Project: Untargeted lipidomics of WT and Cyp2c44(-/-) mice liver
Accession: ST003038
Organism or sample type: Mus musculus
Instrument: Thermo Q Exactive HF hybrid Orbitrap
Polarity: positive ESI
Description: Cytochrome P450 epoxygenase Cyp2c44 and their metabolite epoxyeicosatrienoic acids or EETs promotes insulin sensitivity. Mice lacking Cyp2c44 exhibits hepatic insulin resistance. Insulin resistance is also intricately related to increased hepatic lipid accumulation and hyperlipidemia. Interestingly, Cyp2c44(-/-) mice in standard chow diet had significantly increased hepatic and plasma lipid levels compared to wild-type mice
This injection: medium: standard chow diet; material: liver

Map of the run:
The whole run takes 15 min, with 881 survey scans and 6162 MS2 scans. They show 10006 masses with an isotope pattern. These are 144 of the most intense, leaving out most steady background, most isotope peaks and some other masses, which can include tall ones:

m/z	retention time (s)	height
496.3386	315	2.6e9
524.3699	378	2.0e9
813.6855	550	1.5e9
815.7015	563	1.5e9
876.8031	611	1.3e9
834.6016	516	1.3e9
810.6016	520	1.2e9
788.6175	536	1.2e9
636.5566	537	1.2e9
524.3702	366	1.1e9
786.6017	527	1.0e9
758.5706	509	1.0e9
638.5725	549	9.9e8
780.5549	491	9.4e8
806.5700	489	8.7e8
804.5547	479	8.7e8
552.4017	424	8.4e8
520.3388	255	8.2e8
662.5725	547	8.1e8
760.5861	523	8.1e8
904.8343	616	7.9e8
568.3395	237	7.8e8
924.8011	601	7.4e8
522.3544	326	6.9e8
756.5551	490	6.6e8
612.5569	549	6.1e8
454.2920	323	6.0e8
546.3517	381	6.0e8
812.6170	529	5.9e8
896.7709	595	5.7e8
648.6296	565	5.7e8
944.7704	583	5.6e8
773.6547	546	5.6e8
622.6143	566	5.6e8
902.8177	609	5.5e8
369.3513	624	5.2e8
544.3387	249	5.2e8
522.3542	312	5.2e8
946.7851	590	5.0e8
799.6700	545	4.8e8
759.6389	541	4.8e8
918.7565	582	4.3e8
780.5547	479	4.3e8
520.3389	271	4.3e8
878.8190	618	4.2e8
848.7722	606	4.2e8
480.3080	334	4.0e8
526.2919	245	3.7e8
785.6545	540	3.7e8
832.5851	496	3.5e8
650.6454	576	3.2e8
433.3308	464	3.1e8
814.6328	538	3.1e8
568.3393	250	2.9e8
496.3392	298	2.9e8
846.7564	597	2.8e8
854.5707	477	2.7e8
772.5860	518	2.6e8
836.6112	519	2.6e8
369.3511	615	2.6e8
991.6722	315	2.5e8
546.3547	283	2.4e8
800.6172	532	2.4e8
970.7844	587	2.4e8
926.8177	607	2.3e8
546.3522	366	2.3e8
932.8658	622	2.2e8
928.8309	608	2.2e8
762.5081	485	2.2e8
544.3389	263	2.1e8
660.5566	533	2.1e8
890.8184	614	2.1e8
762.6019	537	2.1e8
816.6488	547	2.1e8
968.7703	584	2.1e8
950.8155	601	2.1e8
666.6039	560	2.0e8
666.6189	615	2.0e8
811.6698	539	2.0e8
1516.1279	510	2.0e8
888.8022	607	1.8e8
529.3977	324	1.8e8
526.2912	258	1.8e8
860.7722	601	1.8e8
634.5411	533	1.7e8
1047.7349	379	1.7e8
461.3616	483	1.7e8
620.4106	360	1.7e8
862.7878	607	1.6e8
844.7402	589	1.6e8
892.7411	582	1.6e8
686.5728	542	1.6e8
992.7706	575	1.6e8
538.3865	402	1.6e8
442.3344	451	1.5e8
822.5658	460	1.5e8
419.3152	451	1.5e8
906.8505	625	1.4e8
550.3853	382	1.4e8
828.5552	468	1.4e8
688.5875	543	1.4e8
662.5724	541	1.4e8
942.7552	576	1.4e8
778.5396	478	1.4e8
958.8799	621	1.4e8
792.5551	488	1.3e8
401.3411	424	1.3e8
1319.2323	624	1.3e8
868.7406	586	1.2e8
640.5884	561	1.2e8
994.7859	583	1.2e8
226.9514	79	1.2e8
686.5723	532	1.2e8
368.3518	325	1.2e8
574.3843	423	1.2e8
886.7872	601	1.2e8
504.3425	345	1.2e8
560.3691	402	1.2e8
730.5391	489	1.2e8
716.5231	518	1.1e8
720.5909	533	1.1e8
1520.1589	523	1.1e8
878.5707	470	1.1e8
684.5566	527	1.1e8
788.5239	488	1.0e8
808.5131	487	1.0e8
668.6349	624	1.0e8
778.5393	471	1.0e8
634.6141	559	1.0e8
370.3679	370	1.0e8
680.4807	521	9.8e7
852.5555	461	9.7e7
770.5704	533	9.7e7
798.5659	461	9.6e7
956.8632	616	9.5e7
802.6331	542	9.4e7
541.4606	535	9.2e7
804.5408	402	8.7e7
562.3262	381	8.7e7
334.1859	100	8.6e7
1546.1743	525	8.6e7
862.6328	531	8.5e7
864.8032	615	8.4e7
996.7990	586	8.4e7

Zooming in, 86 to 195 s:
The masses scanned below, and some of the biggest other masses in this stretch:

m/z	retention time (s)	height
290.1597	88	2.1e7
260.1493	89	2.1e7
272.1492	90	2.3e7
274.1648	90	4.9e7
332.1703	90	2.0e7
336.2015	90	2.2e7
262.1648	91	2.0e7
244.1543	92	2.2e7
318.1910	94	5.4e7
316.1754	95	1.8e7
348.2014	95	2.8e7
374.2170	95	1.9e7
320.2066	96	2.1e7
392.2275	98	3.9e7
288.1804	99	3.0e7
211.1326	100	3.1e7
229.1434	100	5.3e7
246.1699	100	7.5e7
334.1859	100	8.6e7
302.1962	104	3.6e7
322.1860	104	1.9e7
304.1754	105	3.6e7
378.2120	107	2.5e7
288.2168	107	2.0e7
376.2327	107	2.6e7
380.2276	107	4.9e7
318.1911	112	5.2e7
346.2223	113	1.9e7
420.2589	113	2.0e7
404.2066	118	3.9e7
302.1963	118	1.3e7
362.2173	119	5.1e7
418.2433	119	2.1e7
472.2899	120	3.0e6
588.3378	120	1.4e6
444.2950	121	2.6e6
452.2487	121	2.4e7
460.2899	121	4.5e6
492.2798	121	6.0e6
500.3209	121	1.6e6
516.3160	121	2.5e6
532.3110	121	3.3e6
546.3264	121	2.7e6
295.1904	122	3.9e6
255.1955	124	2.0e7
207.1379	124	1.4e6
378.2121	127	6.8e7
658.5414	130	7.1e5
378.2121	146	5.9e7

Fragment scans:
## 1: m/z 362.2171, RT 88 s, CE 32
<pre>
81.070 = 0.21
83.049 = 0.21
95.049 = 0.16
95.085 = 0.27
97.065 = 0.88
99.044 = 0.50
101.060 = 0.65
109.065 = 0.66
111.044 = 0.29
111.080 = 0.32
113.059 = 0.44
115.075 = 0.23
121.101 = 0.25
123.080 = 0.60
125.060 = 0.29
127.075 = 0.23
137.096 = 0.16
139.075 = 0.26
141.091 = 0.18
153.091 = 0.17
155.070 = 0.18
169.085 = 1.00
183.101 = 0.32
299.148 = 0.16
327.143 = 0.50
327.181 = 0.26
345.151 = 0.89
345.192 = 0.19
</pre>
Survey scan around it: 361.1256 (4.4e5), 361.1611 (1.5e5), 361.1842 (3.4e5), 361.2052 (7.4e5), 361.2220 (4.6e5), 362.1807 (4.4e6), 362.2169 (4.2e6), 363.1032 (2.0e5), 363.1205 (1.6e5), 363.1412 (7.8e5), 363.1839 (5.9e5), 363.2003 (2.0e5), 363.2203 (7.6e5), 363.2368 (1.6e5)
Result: Ion C17H32NO7+, likely [M+NH4]+ of C17H28O7; structure open. The spectrum may be mixed.
Annotated peaks: 81.070 C6H9+ | 83.049 C5H7O+ | 95.049 C6H7O+ | 95.085 C7H11+ | 97.065 C6H9O+ | 99.044 C5H7O2+ | 101.060 C5H9O2+ | 109.065 C7H9O+ | 111.044 C6H7O2+ | 111.080 C7H11O+ | 113.059 C6H9O2+ | 115.075 C6H11O2+ | 125.060 C7H9O2+ | 127.075 C7H11O2+ | 137.096 C9H13O+ | 139.075 C8H11O2+ | 141.091 C8H13O2+ | 153.091 C9H13O2+ | 155.070 C8H11O3+ | 169.085 C9H13O3+ | 183.101 C10H15O3+ | 299.148 C15H23O6+ | 327.181 C17H27O6+ (H2O + NH3 lost) | 345.192 C17H29O7+ (NH3 lost)

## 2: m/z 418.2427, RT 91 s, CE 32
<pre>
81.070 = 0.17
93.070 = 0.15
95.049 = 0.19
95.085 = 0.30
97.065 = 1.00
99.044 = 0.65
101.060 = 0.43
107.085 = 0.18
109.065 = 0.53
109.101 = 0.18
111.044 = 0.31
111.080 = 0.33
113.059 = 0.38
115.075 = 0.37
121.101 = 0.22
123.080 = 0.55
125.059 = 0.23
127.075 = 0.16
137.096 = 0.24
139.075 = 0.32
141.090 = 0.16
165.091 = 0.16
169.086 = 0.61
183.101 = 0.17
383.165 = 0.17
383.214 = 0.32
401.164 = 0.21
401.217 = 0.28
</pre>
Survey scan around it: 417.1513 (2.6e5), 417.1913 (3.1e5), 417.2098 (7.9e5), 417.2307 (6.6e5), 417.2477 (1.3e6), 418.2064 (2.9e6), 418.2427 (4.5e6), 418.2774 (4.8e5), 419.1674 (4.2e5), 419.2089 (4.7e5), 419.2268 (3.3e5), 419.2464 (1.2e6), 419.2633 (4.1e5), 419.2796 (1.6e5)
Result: Best ion formula, uncertain: C20H36NO8+.
Annotated peaks: 81.070 C6H9+ | 93.070 C7H9+ | 95.049 C6H7O+ | 95.085 C7H11+ | 97.065 C6H9O+ | 99.044 C5H7O2+ | 101.060 C5H9O2+ | 107.085 C8H11+ | 109.065 C7H9O+ | 109.101 C8H13+ | 111.044 C6H7O2+ | 111.080 C7H11O+ | 113.059 C6H9O2+ | 115.075 C6H11O2+ | 125.059 C7H9O2+ | 127.075 C7H11O2+ | 137.096 C9H13O+ | 139.075 C8H11O2+ | 141.090 C8H13O2+ | 165.091 C10H13O2+ | 169.086 C9H13O3+ | 183.101 C10H15O3+ | 401.217 C20H33O8+ (NH3 lost)

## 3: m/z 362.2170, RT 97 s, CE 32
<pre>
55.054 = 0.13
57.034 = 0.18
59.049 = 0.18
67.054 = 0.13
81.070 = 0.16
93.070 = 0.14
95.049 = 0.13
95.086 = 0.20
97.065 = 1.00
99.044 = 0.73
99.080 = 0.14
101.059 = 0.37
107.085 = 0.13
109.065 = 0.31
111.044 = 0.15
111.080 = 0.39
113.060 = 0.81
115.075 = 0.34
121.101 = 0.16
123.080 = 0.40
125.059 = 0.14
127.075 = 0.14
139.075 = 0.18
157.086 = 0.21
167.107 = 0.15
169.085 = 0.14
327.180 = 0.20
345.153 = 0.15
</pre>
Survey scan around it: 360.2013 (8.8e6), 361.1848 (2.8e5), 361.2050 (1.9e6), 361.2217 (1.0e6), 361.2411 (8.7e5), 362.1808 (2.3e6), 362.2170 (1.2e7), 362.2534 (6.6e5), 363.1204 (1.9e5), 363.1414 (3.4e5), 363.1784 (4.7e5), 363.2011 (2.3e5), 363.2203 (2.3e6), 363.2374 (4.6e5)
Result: Ion C17H32NO7+, likely [M+NH4]+ of C17H28O7; structure open.
Annotated peaks: 55.054 C4H7+ | 57.034 C3H5O+ | 59.049 C3H7O+ | 67.054 C5H7+ | 81.070 C6H9+ | 93.070 C7H9+ | 95.049 C6H7O+ | 95.086 C7H11+ | 97.065 C6H9O+ | 99.044 C5H7O2+ | 99.080 C6H11O+ | 101.059 C5H9O2+ | 107.085 C8H11+ | 109.065 C7H9O+ | 111.044 C6H7O2+ | 111.080 C7H11O+ | 113.060 C6H9O2+ | 115.075 C6H11O2+ | 125.059 C7H9O2+ | 127.075 C7H11O2+ | 139.075 C8H11O2+ | 157.086 C8H13O3+ | 167.107 C10H15O2+ | 169.085 C9H13O3+ | 327.180 C17H27O6+ (H2O + NH3 lost)

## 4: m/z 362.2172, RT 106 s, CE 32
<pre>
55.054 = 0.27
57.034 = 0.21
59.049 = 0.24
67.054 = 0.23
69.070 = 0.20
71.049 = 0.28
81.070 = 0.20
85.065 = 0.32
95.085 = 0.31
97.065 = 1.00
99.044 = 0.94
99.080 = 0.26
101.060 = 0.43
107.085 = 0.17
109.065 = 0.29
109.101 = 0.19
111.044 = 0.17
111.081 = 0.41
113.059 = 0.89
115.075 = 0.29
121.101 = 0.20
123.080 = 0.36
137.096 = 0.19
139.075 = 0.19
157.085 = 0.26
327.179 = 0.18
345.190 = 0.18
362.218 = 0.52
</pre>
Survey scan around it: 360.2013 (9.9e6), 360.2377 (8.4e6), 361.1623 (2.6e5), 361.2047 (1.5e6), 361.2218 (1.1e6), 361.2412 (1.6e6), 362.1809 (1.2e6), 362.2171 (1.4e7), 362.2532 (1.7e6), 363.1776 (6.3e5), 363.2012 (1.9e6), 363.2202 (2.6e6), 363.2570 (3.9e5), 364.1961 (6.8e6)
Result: Ion C17H32NO7+, likely [M+NH4]+ of C17H28O7; structure open.
Annotated peaks: 55.054 C4H7+ | 57.034 C3H5O+ | 59.049 C3H7O+ | 67.054 C5H7+ | 69.070 C5H9+ | 71.049 C4H7O+ | 81.070 C6H9+ | 85.065 C5H9O+ | 95.085 C7H11+ | 97.065 C6H9O+ | 99.044 C5H7O2+ | 99.080 C6H11O+ | 101.060 C5H9O2+ | 107.085 C8H11+ | 109.065 C7H9O+ | 109.101 C8H13+ | 111.044 C6H7O2+ | 111.081 C7H11O+ | 113.059 C6H9O2+ | 115.075 C6H11O2+ | 137.096 C9H13O+ | 139.075 C8H11O2+ | 157.085 C8H13O3+ | 327.179 C17H27O6+ (H2O + NH3 lost) | 345.190 C17H29O7+ (NH3 lost) | 362.218 C17H32NO7+ precursor

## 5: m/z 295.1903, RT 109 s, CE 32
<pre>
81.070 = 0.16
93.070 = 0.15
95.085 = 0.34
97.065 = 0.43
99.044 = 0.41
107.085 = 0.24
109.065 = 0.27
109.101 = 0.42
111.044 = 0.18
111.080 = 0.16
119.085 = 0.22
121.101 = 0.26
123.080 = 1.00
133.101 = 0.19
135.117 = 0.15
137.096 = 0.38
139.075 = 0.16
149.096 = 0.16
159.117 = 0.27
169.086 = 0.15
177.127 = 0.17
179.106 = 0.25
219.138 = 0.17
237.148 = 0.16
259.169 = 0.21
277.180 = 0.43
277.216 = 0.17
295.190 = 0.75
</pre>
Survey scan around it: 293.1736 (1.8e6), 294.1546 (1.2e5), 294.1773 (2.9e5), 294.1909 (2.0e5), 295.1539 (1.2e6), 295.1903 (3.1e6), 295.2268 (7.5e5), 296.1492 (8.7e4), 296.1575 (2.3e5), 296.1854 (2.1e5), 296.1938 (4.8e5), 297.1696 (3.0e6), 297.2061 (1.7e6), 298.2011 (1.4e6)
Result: The ion is C17H27O4+.
Annotated peaks: 81.070 C6H9+ | 93.070 C7H9+ | 95.085 C7H11+ | 97.065 C6H9O+ | 99.044 C5H7O2+ | 107.085 C8H11+ | 109.065 C7H9O+ | 109.101 C8H13+ | 111.044 C6H7O2+ | 111.080 C7H11O+ | 119.085 C9H11+ | 133.101 C10H13+ | 135.117 C10H15+ | 137.096 C9H13O+ | 139.075 C8H11O2+ | 149.096 C10H13O+ | 159.117 C12H15+ | 169.086 C9H13O3+ | 177.127 C12H17O+ | 179.106 C11H15O2+ | 219.138 C14H19O2+ (C3H8O2 lost) | 237.148 C14H21O3+ (C3H6O lost) | 259.169 C17H23O2+ (2 H2O lost) | 277.180 C17H25O3+ (H2O lost) | 295.190 C17H27O4+ precursor

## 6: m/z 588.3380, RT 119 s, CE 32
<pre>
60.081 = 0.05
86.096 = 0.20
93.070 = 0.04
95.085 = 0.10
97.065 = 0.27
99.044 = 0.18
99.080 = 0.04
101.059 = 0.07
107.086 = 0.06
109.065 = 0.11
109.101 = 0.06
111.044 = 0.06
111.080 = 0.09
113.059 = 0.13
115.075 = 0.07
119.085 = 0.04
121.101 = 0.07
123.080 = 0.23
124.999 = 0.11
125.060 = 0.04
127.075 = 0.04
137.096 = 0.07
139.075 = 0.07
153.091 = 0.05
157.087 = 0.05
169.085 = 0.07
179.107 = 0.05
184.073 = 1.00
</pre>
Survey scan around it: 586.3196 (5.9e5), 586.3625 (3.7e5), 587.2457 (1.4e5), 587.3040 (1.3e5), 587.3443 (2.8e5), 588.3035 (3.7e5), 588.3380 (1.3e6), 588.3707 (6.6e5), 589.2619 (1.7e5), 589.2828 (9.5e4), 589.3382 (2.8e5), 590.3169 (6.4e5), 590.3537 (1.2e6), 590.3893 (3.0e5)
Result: By mass alone: 157.087 C8H13O3+, 137.096 C9H13O+, 109.101 C8H13+, 107.086 C8H11+, 95.085 C7H11+, 86.096 C5H12N+, 60.081 C3H10N+. No confident formula. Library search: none.

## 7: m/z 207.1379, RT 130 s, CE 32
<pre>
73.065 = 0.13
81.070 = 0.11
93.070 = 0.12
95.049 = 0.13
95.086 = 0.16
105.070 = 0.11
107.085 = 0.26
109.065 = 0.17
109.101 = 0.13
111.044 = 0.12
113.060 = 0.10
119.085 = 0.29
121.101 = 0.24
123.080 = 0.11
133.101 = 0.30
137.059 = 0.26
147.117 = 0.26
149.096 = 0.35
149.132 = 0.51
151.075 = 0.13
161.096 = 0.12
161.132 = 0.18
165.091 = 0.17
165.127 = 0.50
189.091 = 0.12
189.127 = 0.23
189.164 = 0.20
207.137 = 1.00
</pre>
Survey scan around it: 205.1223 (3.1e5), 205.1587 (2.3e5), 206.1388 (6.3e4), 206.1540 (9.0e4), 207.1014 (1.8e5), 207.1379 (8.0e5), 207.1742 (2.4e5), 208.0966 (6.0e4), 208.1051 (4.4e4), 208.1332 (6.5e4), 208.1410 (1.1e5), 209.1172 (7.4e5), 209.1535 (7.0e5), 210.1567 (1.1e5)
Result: The ion is C13H19O2+.
Annotated peaks: 73.065 C4H9O+ | 81.070 C6H9+ | 93.070 C7H9+ | 95.049 C6H7O+ | 95.086 C7H11+ | 105.070 C8H9+ | 107.085 C8H11+ | 109.065 C7H9O+ (C6H10O lost) | 109.101 C8H13+ (C5H6O2 lost) | 111.044 C6H7O2+ (C7H12 lost) | 113.060 C6H9O2+ (C7H10 lost) | 119.085 C9H11+ (C4H8O2 lost) | 133.101 C10H13+ (C3H6O2 lost) | 137.059 C8H9O2+ (C5H10 lost) | 147.117 C11H15+ (C2H4O2 lost) | 149.096 C10H13O+ (C3H6O lost) | 149.132 C11H17+ (C2H2O2 lost) | 151.075 C9H11O2+ (C4H8 lost) | 161.096 C11H13O+ (C2H6O lost) | 161.132 C12H17+ (CH2O2 lost) | 165.091 C10H13O2+ (C3H6 lost) | 165.127 C11H17O+ (C2H2O lost) | 189.127 C13H17O+ (H2O lost) | 207.137 C13H19O2+ precursor

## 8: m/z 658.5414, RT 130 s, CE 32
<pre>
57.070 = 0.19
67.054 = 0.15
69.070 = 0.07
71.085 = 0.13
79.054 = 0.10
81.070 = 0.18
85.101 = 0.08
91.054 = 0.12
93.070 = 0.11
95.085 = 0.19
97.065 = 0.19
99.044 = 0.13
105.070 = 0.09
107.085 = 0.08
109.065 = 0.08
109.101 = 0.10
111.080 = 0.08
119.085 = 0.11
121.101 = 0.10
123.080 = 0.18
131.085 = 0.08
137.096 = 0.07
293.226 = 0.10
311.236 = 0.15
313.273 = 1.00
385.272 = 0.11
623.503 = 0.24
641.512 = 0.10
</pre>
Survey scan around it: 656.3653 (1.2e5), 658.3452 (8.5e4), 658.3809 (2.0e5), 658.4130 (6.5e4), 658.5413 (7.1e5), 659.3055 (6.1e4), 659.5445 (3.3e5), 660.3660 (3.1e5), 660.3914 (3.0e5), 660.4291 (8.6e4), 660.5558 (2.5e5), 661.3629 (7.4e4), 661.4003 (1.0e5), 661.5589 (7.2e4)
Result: DG 16:0_22:6, C41H68O5, [M+NH4]+; diacylglycerol by its class-specific fragments.
Annotated peaks: 57.070 C4H9+ | 67.054 C5H7+ | 69.070 C5H9+ | 71.085 C5H11+ | 79.054 C6H7+ | 81.070 C6H9+ | 85.101 C6H13+ | 91.054 C7H7+ | 93.070 C7H9+ | 95.085 C7H11+ | 97.065 C6H9O+ | 99.044 C5H7O2+ | 105.070 C8H9+ | 107.085 C8H11+ | 109.065 C7H9O+ | 109.101 C8H13+ | 111.080 C7H11O+ | 119.085 C9H11+ | 131.085 C10H11+ | 137.096 C9H13O+ | 293.226 C22H29+ | 311.236 C22H31O+ | 313.273 C19H37O3+ | 385.272 C25H37O3+ | 623.503 C41H67O4+ (H2O + NH3 lost) | 641.512 C41H69O5+ (NH3 lost)

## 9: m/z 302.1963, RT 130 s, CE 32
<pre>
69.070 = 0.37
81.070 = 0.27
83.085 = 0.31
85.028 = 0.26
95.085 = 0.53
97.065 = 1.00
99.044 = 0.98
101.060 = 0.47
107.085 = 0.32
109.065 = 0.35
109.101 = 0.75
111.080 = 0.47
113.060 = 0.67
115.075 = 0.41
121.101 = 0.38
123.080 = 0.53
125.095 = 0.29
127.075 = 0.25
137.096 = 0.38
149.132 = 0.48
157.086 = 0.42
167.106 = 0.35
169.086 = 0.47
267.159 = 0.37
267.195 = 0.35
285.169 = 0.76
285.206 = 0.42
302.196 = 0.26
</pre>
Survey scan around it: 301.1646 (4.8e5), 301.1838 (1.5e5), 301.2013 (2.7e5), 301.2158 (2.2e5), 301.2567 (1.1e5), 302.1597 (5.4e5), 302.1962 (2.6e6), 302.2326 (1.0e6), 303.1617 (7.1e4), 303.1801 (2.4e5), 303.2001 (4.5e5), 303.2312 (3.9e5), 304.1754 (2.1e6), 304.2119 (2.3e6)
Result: The ion is C15H28NO5+.
Annotated peaks: 69.070 C5H9+ | 81.070 C6H9+ | 83.085 C6H11+ | 85.028 C4H5O2+ | 95.085 C7H11+ | 97.065 C6H9O+ | 99.044 C5H7O2+ | 101.060 C5H9O2+ | 107.085 C8H11+ | 109.065 C7H9O+ | 109.101 C8H13+ | 111.080 C7H11O+ | 113.060 C6H9O2+ | 115.075 C6H11O2+ | 125.095 C8H13O+ | 127.075 C7H11O2+ | 137.096 C9H13O+ | 149.132 C11H17+ | 157.086 C8H13O3+ | 167.106 C10H15O2+ | 169.086 C9H13O3+ | 267.159 C15H23O4+ (H2O + NH3 lost) | 285.169 C15H25O5+ (NH3 lost) | 302.196 C15H28NO5+ precursor

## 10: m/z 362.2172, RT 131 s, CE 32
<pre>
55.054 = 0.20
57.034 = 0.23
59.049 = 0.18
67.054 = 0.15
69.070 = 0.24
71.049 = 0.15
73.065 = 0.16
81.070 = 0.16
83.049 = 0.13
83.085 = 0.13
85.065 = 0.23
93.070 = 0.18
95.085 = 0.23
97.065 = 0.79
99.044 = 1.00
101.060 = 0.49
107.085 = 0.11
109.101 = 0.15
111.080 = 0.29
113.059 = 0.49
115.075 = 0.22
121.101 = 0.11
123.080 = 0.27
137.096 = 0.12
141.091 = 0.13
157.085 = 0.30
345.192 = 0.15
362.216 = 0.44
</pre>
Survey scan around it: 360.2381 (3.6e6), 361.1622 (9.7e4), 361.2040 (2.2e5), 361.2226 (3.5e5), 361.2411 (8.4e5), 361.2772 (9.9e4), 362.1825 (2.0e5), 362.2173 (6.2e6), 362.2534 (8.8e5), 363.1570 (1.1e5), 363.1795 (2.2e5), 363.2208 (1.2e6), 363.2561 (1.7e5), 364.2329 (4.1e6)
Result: Best ion formula, uncertain: C17H32NO7+.
Chance of each structure for C17H28O7 [M+NH4]+: 0.22 Monic acid A, CC(=CC(=O)O)CC1OCC(CC2OC2C(C)C(C)O)C(O)C1O | 0.78 not listed
Annotated peaks: 55.054 C4H7+ | 57.034 C3H5O+ | 59.049 C3H7O+ | 67.054 C5H7+ | 69.070 C5H9+ | 71.049 C4H7O+ | 73.065 C4H9O+ | 81.070 C6H9+ | 83.049 C5H7O+ | 83.085 C6H11+ | 85.065 C5H9O+ | 93.070 C7H9+ | 95.085 C7H11+ | 97.065 C6H9O+ | 99.044 C5H7O2+ | 101.060 C5H9O2+ | 107.085 C8H11+ | 109.101 C8H13+ | 111.080 C7H11O+ | 113.059 C6H9O2+ | 115.075 C6H11O2+ | 137.096 C9H13O+ | 141.091 C8H13O2+ | 157.085 C8H13O3+ | 345.192 C17H29O7+ (NH3 lost) | 362.216 C17H32NO7+ precursor

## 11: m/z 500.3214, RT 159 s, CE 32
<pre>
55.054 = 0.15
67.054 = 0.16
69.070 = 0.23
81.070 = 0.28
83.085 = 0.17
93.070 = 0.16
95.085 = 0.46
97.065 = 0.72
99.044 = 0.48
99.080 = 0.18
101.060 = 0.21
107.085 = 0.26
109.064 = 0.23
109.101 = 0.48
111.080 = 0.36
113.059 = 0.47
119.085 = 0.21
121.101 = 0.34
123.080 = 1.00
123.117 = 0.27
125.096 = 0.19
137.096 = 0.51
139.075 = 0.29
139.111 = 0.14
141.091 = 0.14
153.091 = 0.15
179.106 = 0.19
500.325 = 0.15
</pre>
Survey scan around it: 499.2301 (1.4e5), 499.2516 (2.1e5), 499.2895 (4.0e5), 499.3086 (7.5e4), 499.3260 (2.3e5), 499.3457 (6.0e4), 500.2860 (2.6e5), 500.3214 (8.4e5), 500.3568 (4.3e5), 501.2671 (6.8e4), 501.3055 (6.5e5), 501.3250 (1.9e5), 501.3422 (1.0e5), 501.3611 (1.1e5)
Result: Tentative formulas, best first: C26H46NO8+ 0.63. If C26H46NO8+: assigned ions: 179.106 C11H15O2+, 153.091 C9H13O2+, 141.091 C8H13O2+, 139.111 C9H15O+, 139.075 C8H11O2+, 137.096 C9H13O+, 125.096 C8H13O+, 119.085 C9H11+, 113.059 C6H9O2+, 111.080 C7H11O+, 109.101 C8H13+, 109.064 C7H9O+, 107.085 C8H11+, 101.060 C5H9O2+, 99.080 C6H11O+, 99.044 C5H7O2+, 97.065 C6H9O+, 95.085 C7H11+, 93.070 C7H9+, 83.085 C6H11+, 81.070 C6H9+, 69.070 C5H9+, 67.054 C5H7+, 55.054 C4H7+. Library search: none.

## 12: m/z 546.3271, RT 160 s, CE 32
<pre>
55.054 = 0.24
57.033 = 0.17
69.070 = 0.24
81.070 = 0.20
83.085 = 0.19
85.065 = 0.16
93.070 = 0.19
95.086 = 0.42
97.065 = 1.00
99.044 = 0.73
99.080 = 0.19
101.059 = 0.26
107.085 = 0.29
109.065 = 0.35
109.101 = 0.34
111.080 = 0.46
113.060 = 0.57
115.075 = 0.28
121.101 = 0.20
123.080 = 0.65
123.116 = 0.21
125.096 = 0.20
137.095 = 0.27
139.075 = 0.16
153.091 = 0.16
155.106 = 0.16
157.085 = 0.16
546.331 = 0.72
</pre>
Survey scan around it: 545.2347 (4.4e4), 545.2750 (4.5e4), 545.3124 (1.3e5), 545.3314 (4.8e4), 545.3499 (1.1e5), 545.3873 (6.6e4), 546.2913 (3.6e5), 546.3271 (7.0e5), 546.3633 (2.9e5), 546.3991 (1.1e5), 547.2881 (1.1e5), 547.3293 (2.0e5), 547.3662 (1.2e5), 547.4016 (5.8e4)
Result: Tentative formulas, best first: C27H48NO10+ 0.60. If C27H48NO10+: fragment formulas: 157.085 C8H13O3+, 155.106 C9H15O2+, 153.091 C9H13O2+, 139.075 C8H11O2+, 137.095 C9H13O+, 125.096 C8H13O+, 115.075 C6H11O2+, 113.060 C6H9O2+, 111.080 C7H11O+, 109.101 C8H13+, 109.065 C7H9O+, 107.085 C8H11+, 101.059 C5H9O2+, 99.080 C6H11O+, 99.044 C5H7O2+, 97.065 C6H9O+, 95.086 C7H11+, 93.070 C7H9+, 85.065 C5H9O+, 83.085 C6H11+, 81.070 C6H9+, 69.070 C5H9+, 57.033 C3H5O+, 55.054 C4H7+. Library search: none. The spectrum may be mixed.

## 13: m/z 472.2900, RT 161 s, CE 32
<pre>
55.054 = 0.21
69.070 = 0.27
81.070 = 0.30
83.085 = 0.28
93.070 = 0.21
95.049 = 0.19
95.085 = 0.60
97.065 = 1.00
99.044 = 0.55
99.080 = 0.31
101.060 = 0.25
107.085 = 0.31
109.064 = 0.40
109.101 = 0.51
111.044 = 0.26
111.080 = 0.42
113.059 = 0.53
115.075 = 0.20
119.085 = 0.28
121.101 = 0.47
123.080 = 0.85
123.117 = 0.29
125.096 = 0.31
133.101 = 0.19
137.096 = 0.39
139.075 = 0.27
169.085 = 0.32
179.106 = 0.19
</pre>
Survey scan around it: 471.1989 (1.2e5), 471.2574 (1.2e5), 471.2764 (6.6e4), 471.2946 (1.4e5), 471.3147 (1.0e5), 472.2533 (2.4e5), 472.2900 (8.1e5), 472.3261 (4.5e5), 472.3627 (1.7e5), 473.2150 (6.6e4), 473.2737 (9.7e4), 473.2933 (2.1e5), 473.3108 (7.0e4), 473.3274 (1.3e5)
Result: Ion C24H42NO8+, likely [M+NH4]+ of C24H38O8; structure open. The spectrum may be mixed.
Annotated peaks: 55.054 C4H7+ | 69.070 C5H9+ | 81.070 C6H9+ | 83.085 C6H11+ | 93.070 C7H9+ | 95.049 C6H7O+ | 95.085 C7H11+ | 97.065 C6H9O+ | 99.044 C5H7O2+ | 99.080 C6H11O+ | 101.060 C5H9O2+ | 107.085 C8H11+ | 109.064 C7H9O+ | 109.101 C8H13+ | 111.044 C6H7O2+ | 111.080 C7H11O+ | 113.059 C6H9O2+ | 115.075 C6H11O2+ | 119.085 C9H11+ | 125.096 C8H13O+ | 133.101 C10H13+ | 137.096 C9H13O+ | 139.075 C8H11O2+ | 169.085 C9H13O3+ | 179.106 C11H15O2+

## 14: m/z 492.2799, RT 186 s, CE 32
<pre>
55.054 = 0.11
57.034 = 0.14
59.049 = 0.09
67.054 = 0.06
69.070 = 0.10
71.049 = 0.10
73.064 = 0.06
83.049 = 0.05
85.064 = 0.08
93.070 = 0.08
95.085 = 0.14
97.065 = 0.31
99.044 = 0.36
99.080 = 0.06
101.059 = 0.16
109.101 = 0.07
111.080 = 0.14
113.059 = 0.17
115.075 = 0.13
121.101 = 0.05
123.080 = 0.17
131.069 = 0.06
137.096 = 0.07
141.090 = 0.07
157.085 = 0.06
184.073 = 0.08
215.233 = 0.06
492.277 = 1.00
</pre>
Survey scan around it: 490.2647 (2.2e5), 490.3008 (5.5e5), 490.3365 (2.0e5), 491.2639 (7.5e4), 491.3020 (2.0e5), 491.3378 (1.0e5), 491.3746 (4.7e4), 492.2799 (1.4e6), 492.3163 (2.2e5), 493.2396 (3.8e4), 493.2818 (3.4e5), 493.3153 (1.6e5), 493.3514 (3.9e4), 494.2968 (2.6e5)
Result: The ion is C23H42NO10+. A better scan would help confirm this.
Annotated peaks: 55.054 C4H7+ | 57.034 C3H5O+ | 59.049 C3H7O+ | 67.054 C5H7+ | 69.070 C5H9+ | 71.049 C4H7O+ | 73.064 C4H9O+ | 83.049 C5H7O+ | 85.064 C5H9O+ | 93.070 C7H9+ | 95.085 C7H11+ | 97.065 C6H9O+ | 99.044 C5H7O2+ | 99.080 C6H11O+ | 101.059 C5H9O2+ | 109.101 C8H13+ | 111.080 C7H11O+ | 113.059 C6H9O2+ | 115.075 C6H11O2+ | 131.069 C6H11O3+ | 137.096 C9H13O+ | 141.090 C8H13O2+ | 157.085 C8H13O3+ | 492.277 C23H42NO10+ precursor

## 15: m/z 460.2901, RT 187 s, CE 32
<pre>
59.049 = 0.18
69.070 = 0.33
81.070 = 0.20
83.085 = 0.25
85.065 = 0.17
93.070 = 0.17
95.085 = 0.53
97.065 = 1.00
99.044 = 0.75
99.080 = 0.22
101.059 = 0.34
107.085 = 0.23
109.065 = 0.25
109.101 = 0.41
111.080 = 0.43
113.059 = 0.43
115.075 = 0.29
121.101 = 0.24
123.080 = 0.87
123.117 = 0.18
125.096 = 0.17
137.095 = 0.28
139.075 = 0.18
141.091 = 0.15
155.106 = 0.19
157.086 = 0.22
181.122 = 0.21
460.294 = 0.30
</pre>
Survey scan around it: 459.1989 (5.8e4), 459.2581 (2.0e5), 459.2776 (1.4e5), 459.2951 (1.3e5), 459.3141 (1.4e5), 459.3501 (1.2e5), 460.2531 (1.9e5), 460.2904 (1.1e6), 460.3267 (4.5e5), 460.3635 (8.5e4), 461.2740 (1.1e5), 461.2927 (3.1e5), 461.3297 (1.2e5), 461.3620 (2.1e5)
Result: Ion C23H42NO8+, likely [M+NH4]+ of C23H38O8; structure open.
Annotated peaks: 59.049 C3H7O+ | 69.070 C5H9+ | 81.070 C6H9+ | 83.085 C6H11+ | 85.065 C5H9O+ | 93.070 C7H9+ | 95.085 C7H11+ | 97.065 C6H9O+ | 99.044 C5H7O2+ | 99.080 C6H11O+ | 101.059 C5H9O2+ | 107.085 C8H11+ | 109.065 C7H9O+ | 109.101 C8H13+ | 111.080 C7H11O+ | 113.059 C6H9O2+ | 115.075 C6H11O2+ | 125.096 C8H13O+ | 137.095 C9H13O+ | 139.075 C8H11O2+ | 141.091 C8H13O2+ | 155.106 C9H15O2+ | 157.086 C8H13O3+ | 181.122 C11H17O2+ | 460.294 C23H42NO8+ precursor

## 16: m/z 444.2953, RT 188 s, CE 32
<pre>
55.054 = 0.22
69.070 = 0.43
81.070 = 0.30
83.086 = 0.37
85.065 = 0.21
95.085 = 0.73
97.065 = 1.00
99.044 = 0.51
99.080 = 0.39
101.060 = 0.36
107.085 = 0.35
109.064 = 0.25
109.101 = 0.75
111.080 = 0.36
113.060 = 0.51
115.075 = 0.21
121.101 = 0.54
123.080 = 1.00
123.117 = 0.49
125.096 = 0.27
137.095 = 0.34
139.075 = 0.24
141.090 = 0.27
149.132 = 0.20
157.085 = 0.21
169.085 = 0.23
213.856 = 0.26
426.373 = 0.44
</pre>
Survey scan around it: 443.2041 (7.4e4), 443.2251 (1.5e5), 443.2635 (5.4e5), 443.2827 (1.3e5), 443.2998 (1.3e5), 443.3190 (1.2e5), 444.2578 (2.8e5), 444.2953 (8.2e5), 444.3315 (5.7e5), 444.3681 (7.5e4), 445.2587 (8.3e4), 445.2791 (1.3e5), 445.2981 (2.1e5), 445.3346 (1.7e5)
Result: Ion C23H42NO7+, likely [M+NH4]+ of C23H38O7; structure open. The spectrum may be mixed.
Annotated peaks: 55.054 C4H7+ | 69.070 C5H9+ | 81.070 C6H9+ | 83.086 C6H11+ | 85.065 C5H9O+ | 95.085 C7H11+ | 97.065 C6H9O+ | 99.044 C5H7O2+ | 99.080 C6H11O+ | 101.060 C5H9O2+ | 107.085 C8H11+ | 109.064 C7H9O+ | 109.101 C8H13+ | 111.080 C7H11O+ | 113.060 C6H9O2+ | 115.075 C6H11O2+ | 125.096 C8H13O+ | 137.095 C9H13O+ | 139.075 C8H11O2+ | 141.090 C8H13O2+ | 149.132 C11H17+ | 157.085 C8H13O3+ | 169.085 C9H13O3+

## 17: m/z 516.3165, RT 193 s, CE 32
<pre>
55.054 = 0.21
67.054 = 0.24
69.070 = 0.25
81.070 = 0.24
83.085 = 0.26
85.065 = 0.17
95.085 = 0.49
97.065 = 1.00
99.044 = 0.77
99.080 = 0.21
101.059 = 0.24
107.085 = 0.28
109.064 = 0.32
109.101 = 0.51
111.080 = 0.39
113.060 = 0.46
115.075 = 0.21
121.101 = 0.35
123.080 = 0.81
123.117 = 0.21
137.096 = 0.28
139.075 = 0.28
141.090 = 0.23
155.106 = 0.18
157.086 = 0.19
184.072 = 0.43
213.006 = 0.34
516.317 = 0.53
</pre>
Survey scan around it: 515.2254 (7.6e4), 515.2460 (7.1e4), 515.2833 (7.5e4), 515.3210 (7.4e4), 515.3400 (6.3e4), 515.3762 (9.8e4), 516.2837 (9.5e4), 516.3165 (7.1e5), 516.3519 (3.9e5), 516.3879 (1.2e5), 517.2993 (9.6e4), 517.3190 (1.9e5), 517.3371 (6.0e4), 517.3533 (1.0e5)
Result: Tentative formulas, best first: C26H46NO9+ 0.58. If C26H46NO9+: fragments: 157.086 C8H13O3+, 155.106 C9H15O2+, 141.090 C8H13O2+, 139.075 C8H11O2+, 137.096 C9H13O+, 115.075 C6H11O2+, 113.060 C6H9O2+, 111.080 C7H11O+, 109.101 C8H13+, 109.064 C7H9O+, 107.085 C8H11+, 101.059 C5H9O2+, 99.080 C6H11O+, 99.044 C5H7O2+, 97.065 C6H9O+, 95.085 C7H11+, 85.065 C5H9O+, 83.085 C6H11+, 81.070 C6H9+, 69.070 C5H9+, 67.054 C5H7+, 55.054 C4H7+. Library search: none.

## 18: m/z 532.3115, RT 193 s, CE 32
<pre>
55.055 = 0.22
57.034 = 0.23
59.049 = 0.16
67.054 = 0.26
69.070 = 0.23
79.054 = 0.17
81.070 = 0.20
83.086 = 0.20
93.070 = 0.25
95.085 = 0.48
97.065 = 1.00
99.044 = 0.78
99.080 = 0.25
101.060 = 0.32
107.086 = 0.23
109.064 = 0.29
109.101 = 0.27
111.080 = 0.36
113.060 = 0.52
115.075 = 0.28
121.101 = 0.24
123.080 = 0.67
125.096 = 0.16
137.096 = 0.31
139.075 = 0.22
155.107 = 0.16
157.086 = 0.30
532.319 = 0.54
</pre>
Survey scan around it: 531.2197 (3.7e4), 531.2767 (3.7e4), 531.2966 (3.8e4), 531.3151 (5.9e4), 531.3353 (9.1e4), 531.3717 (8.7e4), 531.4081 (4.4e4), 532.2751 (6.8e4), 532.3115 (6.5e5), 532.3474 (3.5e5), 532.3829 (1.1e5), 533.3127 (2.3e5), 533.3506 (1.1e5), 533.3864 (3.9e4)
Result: Tentative formulas, best first: C26H46NO10+ 0.56. If C26H46NO10+: fragments: 157.086 C8H13O3+, 155.107 C9H15O2+, 139.075 C8H11O2+, 137.096 C9H13O+, 125.096 C8H13O+, 115.075 C6H11O2+, 113.060 C6H9O2+, 111.080 C7H11O+, 109.101 C8H13+, 109.064 C7H9O+, 107.086 C8H11+, 101.060 C5H9O2+, 99.080 C6H11O+, 99.044 C5H7O2+, 97.065 C6H9O+, 95.085 C7H11+, 93.070 C7H9+, 83.086 C6H11+, 81.070 C6H9+, 79.054 C6H7+, 69.070 C5H9+, 67.054 C5H7+, 59.049 C3H7O+, 57.034 C3H5O+, 55.055 C4H7+. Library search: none.

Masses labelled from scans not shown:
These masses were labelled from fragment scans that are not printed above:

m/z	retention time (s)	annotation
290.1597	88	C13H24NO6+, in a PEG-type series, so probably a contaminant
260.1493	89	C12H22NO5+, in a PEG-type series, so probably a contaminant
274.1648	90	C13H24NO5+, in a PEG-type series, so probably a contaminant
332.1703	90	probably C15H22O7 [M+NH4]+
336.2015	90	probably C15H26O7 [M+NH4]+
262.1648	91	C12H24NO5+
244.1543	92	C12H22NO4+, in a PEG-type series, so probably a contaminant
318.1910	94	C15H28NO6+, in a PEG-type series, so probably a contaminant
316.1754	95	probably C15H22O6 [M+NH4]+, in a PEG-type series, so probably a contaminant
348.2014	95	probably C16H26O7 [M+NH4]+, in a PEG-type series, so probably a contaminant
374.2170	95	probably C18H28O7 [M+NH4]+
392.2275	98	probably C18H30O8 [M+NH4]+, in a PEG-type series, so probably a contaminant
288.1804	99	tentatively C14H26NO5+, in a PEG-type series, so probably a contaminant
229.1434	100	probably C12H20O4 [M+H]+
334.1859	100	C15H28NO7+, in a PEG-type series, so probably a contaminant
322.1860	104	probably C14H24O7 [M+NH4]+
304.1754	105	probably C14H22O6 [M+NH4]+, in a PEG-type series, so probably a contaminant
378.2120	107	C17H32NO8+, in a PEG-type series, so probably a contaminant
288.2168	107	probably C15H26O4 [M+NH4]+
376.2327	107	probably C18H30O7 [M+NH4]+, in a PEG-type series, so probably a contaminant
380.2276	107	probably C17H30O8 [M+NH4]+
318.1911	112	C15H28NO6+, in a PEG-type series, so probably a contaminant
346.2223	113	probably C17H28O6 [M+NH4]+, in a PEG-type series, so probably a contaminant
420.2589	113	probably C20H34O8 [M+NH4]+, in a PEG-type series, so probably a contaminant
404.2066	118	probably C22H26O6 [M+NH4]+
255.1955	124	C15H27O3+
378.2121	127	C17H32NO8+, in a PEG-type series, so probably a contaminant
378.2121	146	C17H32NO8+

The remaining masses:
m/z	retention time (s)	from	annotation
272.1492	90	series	probably a PEG-type polymer or detergent, in a series with steps of C2H4O
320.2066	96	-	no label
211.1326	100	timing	probably [M+H-H2O]+ of the molecule that gives 229.1434 (C12H20O4)
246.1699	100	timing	probably [M+NH4]+ of the molecule that gives 229.1434 (C12H20O4)
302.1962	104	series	probably a PEG-type polymer or detergent, in a series with steps of C2H4O
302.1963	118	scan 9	C15H28NO5+, in a PEG-type series, so probably a contaminant
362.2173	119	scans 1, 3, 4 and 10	probably C17H28O7 [M+NH4]+ (the spectrum may be mixed), in a PEG-type series, so probably a contaminant
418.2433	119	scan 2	tentatively C20H36NO8+
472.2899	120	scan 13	probably C24H38O8 [M+NH4]+ (the spectrum may be mixed)
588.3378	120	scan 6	no label
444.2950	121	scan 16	probably C23H38O7 [M+NH4]+ (the spectrum may be mixed)
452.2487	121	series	probably a PEG-type polymer or detergent, in a series with steps of C2H4O
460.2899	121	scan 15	probably C23H38O8 [M+NH4]+
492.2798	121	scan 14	probably C23H42NO10+, in a PEG-type series, so probably a contaminant
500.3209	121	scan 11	no label
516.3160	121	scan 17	no label
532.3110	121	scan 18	no label
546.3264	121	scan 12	no label
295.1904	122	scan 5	C17H27O4+
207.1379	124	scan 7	C13H19O2+
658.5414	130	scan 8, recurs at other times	DG 16:0_22:6, C41H68O5 [M+NH4]+ (perhaps background, or a peak's tail)

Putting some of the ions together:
- At 100 s, 3 masses probably come from one molecule, C12H20O4: 229.1434 [M+H]+, 246.1699 [M+NH4]+ and 211.1326 [M+H-H2O]+.